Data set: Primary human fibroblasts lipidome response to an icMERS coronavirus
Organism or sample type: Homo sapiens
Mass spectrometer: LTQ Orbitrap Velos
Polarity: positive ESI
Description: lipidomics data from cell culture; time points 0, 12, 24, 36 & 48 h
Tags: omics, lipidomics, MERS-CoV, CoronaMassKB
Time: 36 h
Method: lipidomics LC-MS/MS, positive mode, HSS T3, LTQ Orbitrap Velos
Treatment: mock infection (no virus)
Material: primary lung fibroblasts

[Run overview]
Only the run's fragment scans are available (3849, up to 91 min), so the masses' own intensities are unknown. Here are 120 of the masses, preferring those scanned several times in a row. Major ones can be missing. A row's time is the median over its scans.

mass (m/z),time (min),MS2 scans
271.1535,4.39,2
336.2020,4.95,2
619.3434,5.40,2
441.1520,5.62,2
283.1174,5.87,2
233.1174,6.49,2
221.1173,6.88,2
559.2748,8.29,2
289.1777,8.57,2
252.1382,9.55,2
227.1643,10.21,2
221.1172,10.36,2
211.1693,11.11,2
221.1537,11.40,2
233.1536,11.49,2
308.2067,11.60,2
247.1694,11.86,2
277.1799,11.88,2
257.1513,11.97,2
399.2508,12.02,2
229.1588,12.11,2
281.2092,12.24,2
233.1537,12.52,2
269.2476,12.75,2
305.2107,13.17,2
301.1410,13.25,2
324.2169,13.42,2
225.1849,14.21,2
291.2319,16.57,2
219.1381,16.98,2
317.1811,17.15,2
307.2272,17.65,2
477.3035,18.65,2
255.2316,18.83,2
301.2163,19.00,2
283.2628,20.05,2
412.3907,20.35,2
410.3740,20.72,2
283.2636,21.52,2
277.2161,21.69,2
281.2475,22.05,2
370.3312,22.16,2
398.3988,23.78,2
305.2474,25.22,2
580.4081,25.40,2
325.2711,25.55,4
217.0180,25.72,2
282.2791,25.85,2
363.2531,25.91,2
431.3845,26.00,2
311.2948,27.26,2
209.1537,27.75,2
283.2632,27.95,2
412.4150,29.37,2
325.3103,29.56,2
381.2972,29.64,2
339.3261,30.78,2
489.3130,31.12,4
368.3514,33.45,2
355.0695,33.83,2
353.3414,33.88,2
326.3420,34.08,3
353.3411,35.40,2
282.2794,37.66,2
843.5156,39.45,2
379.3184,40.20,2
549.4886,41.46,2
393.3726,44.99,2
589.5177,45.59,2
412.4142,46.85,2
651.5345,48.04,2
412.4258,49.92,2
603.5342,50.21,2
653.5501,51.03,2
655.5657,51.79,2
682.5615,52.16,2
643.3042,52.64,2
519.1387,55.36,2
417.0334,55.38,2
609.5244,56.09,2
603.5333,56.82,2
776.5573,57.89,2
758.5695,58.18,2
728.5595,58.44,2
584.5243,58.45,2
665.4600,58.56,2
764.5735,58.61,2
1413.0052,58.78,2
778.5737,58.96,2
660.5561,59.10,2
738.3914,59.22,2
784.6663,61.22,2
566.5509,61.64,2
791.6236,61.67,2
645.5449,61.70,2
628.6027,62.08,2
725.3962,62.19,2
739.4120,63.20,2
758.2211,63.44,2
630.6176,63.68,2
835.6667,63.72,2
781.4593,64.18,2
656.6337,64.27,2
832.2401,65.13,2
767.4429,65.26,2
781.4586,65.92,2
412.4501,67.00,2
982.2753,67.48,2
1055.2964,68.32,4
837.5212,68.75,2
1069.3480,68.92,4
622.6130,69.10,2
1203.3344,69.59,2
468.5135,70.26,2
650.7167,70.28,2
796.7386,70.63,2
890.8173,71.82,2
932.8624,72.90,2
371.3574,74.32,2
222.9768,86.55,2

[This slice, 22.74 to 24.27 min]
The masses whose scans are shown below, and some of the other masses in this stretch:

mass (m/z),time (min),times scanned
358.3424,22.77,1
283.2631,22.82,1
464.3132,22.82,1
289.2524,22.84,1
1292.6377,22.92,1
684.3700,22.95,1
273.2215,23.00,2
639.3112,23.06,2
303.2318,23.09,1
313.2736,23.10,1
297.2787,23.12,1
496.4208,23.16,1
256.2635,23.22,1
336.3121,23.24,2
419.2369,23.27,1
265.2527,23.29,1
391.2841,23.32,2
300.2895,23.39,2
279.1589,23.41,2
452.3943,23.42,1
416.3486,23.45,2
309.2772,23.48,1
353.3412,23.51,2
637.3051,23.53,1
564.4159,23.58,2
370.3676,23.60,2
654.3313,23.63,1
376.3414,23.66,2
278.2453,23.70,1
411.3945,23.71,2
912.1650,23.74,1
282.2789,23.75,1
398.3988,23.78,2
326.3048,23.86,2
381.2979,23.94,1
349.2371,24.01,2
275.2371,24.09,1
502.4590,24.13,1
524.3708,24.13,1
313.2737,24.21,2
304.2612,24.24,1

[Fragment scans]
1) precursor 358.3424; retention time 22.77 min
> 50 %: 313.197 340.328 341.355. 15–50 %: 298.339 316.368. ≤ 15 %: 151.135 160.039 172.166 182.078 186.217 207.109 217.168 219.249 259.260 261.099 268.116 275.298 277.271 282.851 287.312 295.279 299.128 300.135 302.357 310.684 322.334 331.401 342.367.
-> Best ion formula, uncertain: C20H44N3O2+. This scan alone may not settle the call. Much of the strong signal is not assigned to this ion.

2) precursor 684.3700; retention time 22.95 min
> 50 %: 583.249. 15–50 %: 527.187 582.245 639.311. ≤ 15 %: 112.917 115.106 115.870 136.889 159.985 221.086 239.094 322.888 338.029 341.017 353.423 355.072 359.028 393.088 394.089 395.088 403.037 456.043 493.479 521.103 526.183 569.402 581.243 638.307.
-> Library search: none. Formula candidates: C36H55NNaO10+ 0.08. Mass differences fit C2H7N to 639.311.

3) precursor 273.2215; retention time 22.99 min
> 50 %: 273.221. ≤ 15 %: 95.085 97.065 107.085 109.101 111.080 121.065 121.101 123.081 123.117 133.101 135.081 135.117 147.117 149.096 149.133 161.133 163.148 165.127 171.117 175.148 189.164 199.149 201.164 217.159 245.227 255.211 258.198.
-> The ion is C19H29O+.
Annotated peaks:
95.085 C7H11+
97.065 C6H9O+
107.085 C8H11+
109.101 C8H13+
111.080 C7H11O+
121.065 C8H9O+
121.101 C9H13+
123.081 C8H11O+
123.117 C9H15+
133.101 C10H13+
135.081 C9H11O+
135.117 C10H15+
147.117 C11H15+
149.096 C10H13O+
149.133 C11H17+
161.133 C12H17+
163.148 C12H19+
165.127 C11H17O+
171.117 C13H15+
175.148 C13H19+ (loss of C6H10O)
189.164 C14H21+ (loss of C5H8O)
199.149 C15H19+ (loss of C4H10O)
201.164 C15H21+ (loss of C4H8O)
217.159 C15H21O+ (loss of C4H8)
245.227 C18H29+ (loss of CO)
255.211 C19H27+ (loss of H2O)
258.198 C18H26O+•
273.221 C19H29O+ (precursor)

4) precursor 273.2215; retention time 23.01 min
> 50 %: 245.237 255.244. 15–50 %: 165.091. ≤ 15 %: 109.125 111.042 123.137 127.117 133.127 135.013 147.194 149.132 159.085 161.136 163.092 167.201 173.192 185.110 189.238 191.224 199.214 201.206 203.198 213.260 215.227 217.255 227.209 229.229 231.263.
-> The ion is C19H29O+. This scan alone may not settle the call. Much of the strong signal is not assigned to this ion.

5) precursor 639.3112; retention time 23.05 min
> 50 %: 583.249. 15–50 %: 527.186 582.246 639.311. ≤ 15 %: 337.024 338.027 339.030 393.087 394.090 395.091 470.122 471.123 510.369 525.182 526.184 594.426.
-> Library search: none. Formula candidates: C31H47N2O12+ 0.11. Mass differences fit C4H8 to 583.249.

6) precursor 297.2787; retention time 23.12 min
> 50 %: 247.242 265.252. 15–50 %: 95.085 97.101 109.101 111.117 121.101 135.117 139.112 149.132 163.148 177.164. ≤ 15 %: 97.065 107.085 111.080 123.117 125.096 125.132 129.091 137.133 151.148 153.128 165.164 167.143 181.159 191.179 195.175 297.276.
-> Likely formula C19H36O2 ([M+H]+, ion C19H37O2+).
Annotated peaks:
95.085 C7H11+
97.065 C6H9O+
97.101 C7H13+
107.085 C8H11+
109.101 C8H13+
111.080 C7H11O+
111.117 C8H15+
121.101 C9H13+
123.117 C9H15+
125.096 C8H13O+
125.132 C9H17+
129.091 C7H13O2+
135.117 C10H15+
137.133 C10H17+
139.112 C9H15O+
149.132 C11H17+
151.148 C11H19+
153.128 C10H17O+
163.148 C12H19+
165.164 C12H21+
167.143 C11H19O+
181.159 C12H21O+
195.175 C13H23O+
247.242 C18H31+
265.252 C18H33O+ (loss of CH4O)
297.276 C19H37O2+ (precursor)

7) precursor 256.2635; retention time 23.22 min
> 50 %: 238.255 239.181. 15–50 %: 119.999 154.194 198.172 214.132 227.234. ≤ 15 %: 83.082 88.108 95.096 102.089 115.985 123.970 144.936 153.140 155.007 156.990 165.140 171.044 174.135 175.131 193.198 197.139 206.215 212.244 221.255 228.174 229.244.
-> Best ion formula, uncertain: C16H34NO+. Much of the strong signal is not assigned to this ion.

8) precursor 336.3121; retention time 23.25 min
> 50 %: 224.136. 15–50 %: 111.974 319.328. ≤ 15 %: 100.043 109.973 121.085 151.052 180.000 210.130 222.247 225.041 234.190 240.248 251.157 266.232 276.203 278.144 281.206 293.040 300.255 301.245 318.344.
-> The ion is C19H38N5+. This scan alone may not settle the call. Much of the strong signal is not assigned to this ion.

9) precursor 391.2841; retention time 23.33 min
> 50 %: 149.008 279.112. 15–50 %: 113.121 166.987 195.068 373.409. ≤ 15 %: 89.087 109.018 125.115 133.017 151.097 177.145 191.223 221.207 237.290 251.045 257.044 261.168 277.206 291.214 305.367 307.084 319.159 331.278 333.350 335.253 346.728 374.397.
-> Best ion formula, uncertain: C24H39O4+. This scan alone may not settle the call. Much of the strong signal is not assigned to this ion.

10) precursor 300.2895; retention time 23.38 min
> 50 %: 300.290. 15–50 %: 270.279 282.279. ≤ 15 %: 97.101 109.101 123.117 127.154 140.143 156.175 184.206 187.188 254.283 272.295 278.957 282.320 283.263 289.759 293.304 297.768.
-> Likely formula C18H37NO2 ([M+H]+, ion C18H38NO2+).
Annotated peaks:
97.101 C7H13+
109.101 C8H13+
123.117 C9H15+
140.143 C9H18N+
156.175 C10H22N+
184.206 C12H26N+
254.283 C17H36N+ (loss of CH2O2)
270.279 C17H36NO+ (loss of CH2O)
272.295 C17H38NO+ (loss of CO)
282.279 C18H36NO+ (loss of H2O)
283.263 C18H35O2+ (loss of NH3)
300.290 C18H38NO2+ (precursor)

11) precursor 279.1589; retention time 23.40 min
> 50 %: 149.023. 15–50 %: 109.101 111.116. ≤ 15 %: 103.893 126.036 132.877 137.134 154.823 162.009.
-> Likely formula C16H22O4 ([M+H]+, ion C16H23O4+). Likely class: Benzene and substituted derivatives.
Ranked candidates for C16H22O4 [M+H]+:
Dibutyl phthalate, CCCCOC(=O)c1ccccc1C(=O)OCCCC (35%)
something else (65%)
Annotated peaks:
109.101 C8H13+
149.023 C8H5O3+

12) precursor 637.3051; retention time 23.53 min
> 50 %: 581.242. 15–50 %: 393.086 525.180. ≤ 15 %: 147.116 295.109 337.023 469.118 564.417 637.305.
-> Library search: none. Formula candidates: C29H49O15+ 0.71. The first would be C29H48O15 as [M+H]+. If C29H49O15+: peaks explained: 581.242 C25H41O15+, 525.180 C21H33O15+, 469.118 C17H25O15+, 393.086 C11H21O15+. Mass differences fit C4H8 to 581.242.

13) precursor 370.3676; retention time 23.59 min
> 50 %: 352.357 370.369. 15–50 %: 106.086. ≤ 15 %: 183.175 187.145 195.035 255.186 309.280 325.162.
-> The ion is C23H48NO2+.
Annotated peaks:
106.086 C4H12NO2+
183.175 C12H23O+
352.357 C23H46NO+ (loss of H2O)
370.369 C23H48NO2+ (precursor)

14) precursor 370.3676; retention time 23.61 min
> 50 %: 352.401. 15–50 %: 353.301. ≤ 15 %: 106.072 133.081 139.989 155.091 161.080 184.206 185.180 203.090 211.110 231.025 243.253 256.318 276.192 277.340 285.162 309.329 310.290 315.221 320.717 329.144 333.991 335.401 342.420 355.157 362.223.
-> The ion is C23H48NO2+. This scan alone may not settle the call. Much of the strong signal is not assigned to this ion.

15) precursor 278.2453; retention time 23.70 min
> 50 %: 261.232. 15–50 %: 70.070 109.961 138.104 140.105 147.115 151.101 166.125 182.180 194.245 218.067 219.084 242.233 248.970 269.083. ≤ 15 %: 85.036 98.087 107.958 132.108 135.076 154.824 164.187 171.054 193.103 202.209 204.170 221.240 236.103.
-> Best ion formula, uncertain: C16H33NNaO+. Another ion of the same compound would help confirm this. Much of the strong signal is not assigned to this ion.

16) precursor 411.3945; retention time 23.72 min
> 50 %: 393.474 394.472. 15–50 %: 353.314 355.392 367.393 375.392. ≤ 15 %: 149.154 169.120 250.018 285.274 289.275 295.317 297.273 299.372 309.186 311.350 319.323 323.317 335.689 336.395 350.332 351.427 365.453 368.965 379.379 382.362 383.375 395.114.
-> Best ion formula, uncertain: C25H51N2O2+. This scan alone may not settle the call. Much of the strong signal is not assigned to this ion.

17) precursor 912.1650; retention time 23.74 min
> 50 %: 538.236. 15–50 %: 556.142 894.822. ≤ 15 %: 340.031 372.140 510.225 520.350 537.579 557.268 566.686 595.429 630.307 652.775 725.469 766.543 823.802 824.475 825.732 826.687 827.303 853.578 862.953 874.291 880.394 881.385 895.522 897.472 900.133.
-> [M+H]+ of C27H44N7O20P3S; best candidate, uncertain: 3-Hydroxy-3-methylglutaryl-CoA, CC(O)(CC(=O)O)CC(=O)SCCNC(=O)CCNC(=O)C(O)C(C)(C)COP(=O)(O)OP(=O)(O)OCC1OC(n2cnc3c(N)ncnc32)C(O)C1OP(=O)(O)O. Likely class: Fatty Acyls.
Ranked candidates for C27H44N7O20P3S [M+H]+:
3-Hydroxy-3-methylglutaryl-CoA, CC(O)(CC(=O)O)CC(=O)SCCNC(=O)CCNC(=O)C(O)C(C)(C)COP(=O)(O)OP(=O)(O)OCC1OC(n2cnc3c(N)ncnc32)C(O)C1OP(=O)(O)O (58%)
3-Hydroxyadipyl-CoA, CC(C)(COP(=O)(O)OP(=O)(O)OCC1OC(n2cnc3c(N)ncnc32)C(O)C1OP(=O)(O)O)C(O)C(=O)NCCC(=O)NCCSC(=O)CC(O)CCC(=O)O (10%)
2-hydroxyadipoyl-CoA, CC(C)(COP(=O)(O)OP(=O)(O)OCC1OC(n2cnc3c(N)ncnc32)C(O)C1OP(=O)(O)O)C(O)C(=O)NCCC(=O)NCCSC(=O)C(O)CCCC(=O)O (4%)
CC(O)(CCC(=O)SCCNC(=O)CCNC(=O)C(O)C(C)(C)COP(=O)(O)OP(=O)(O)OCC1OC(n2cnc3c(N)ncnc32)C(O)C1OP(=O)(O)O)C(=O)O (3%)
something else (25%)

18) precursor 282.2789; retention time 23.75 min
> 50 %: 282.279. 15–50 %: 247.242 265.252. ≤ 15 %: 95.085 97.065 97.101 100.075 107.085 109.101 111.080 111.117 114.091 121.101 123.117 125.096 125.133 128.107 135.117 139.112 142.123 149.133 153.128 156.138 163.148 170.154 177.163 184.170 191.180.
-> A weak lead: FA 18:1 amide, C18H35NO, [M+H]+.
Annotated peaks:
95.085 C7H11+
97.065 C6H9O+
97.101 C7H13+
100.075 C5H10NO+
107.085 C8H11+
109.101 C8H13+
111.080 C7H11O+
111.117 C8H15+
114.091 C6H12NO+
121.101 C9H13+
123.117 C9H15+
125.096 C8H13O+
125.133 C9H17+
128.107 C7H14NO+
135.117 C10H15+
139.112 C9H15O+
142.123 C8H16NO+
149.133 C11H17+
153.128 C10H17O+
156.138 C9H18NO+
170.154 C10H20NO+
184.170 C11H22NO+ (loss of C7H14)
247.242 C18H31+ (loss of H2O + NH3)
265.252 C18H33O+ (loss of NH3)
282.279 C18H36NO+ (precursor)

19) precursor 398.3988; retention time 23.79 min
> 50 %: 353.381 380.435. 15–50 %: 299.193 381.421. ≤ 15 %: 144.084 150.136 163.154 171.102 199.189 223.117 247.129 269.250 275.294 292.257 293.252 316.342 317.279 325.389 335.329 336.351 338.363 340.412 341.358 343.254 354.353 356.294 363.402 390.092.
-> Best ion formula, uncertain: C25H52NO2+. Much of the strong signal is not assigned to this ion.

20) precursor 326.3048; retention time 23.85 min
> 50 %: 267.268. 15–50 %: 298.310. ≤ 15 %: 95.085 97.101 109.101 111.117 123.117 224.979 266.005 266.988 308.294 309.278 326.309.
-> Likely formula C20H39NO2 ([M+H]+, ion C20H40NO2+).
Ranked candidates for C20H39NO2 [M+H]+:
N-(2-oxoethyl)octadecanamide, CCCCCCCCCCCCCCCCCC(=O)NCC=O (26%)
something else (74%)
Annotated peaks:
267.268 C18H35O+ (loss of C2H5NO)
298.310 C19H40NO+ (loss of CO)
326.309 C20H40NO2+ (precursor)

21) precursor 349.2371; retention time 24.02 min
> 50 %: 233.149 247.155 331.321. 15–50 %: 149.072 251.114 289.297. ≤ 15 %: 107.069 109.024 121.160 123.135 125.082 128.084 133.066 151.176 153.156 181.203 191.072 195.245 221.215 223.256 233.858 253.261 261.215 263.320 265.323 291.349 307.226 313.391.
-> The ion is C21H33O4+. This scan alone may not settle the call. Much of the strong signal is not assigned to this ion.

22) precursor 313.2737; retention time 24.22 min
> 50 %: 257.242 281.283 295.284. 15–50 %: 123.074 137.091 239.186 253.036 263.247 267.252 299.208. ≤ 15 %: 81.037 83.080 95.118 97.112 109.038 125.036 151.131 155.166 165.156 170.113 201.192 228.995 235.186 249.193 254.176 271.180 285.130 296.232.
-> Best ion formula, uncertain: C19H37O3+. Much of the strong signal is not assigned to this ion.

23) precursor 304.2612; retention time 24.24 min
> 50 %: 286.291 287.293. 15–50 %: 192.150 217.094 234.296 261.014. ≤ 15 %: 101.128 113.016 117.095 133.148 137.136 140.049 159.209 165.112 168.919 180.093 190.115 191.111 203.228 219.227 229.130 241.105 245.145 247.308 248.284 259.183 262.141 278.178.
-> The ion is C18H35NNaO+. Another ion of the same compound would help confirm this. Much of the strong signal is not assigned to this ion.

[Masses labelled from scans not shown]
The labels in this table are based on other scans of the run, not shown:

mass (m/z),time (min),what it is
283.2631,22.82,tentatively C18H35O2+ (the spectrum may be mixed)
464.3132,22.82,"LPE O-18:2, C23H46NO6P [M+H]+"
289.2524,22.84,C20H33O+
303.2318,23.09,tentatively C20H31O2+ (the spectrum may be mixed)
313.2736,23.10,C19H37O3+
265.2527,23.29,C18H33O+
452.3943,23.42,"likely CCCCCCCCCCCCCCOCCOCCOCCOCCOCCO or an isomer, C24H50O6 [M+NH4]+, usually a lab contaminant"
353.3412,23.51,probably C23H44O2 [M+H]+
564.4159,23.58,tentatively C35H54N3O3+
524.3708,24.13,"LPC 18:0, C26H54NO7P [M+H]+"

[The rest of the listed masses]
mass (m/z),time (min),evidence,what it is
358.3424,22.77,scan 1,tentatively C20H44N3O2+ (the spectrum may be mixed)
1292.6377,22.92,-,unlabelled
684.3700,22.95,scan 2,unlabelled
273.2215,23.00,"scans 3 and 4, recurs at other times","C19H29O+ (perhaps background, or a peak's tail)"
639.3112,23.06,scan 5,unlabelled
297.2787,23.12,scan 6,probably C19H36O2 [M+H]+
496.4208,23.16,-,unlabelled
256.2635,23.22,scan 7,tentatively C16H34NO+ (the spectrum may be mixed)
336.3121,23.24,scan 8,probably C19H38N5+ (the spectrum may be mixed)
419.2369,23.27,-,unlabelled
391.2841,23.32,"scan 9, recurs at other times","tentatively C24H39O4+ (the spectrum may be mixed) (perhaps background, or a peak's tail)"
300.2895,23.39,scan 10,probably C18H37NO2 [M+H]+
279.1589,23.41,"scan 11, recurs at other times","probably C16H22O4 [M+H]+ (perhaps background, or a peak's tail)"
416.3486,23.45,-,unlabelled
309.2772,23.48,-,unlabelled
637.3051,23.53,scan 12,unlabelled
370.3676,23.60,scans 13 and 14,C23H48NO2+
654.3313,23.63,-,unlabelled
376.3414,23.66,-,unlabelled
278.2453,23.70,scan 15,tentatively C16H33NNaO+ (the spectrum may be mixed)
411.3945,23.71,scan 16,tentatively C25H51N2O2+ (the spectrum may be mixed)
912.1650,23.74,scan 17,"tentatively 3-Hydroxy-3-methylglutaryl-CoA, C27H44N7O20P3S [M+H]+"
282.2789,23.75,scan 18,"tentatively FA 18:1 amide, C18H35NO [M+H]+, usually a lab contaminant"
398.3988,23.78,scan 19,tentatively C25H52NO2+ (the spectrum may be mixed)
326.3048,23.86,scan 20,probably C20H39NO2 [M+H]+
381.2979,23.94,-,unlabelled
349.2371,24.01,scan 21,probably C21H33O4+ (the spectrum may be mixed)
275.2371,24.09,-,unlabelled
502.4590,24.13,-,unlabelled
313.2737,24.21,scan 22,tentatively C19H37O3+ (the spectrum may be mixed)
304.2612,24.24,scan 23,probably C18H35NNaO+ (the spectrum may be mixed)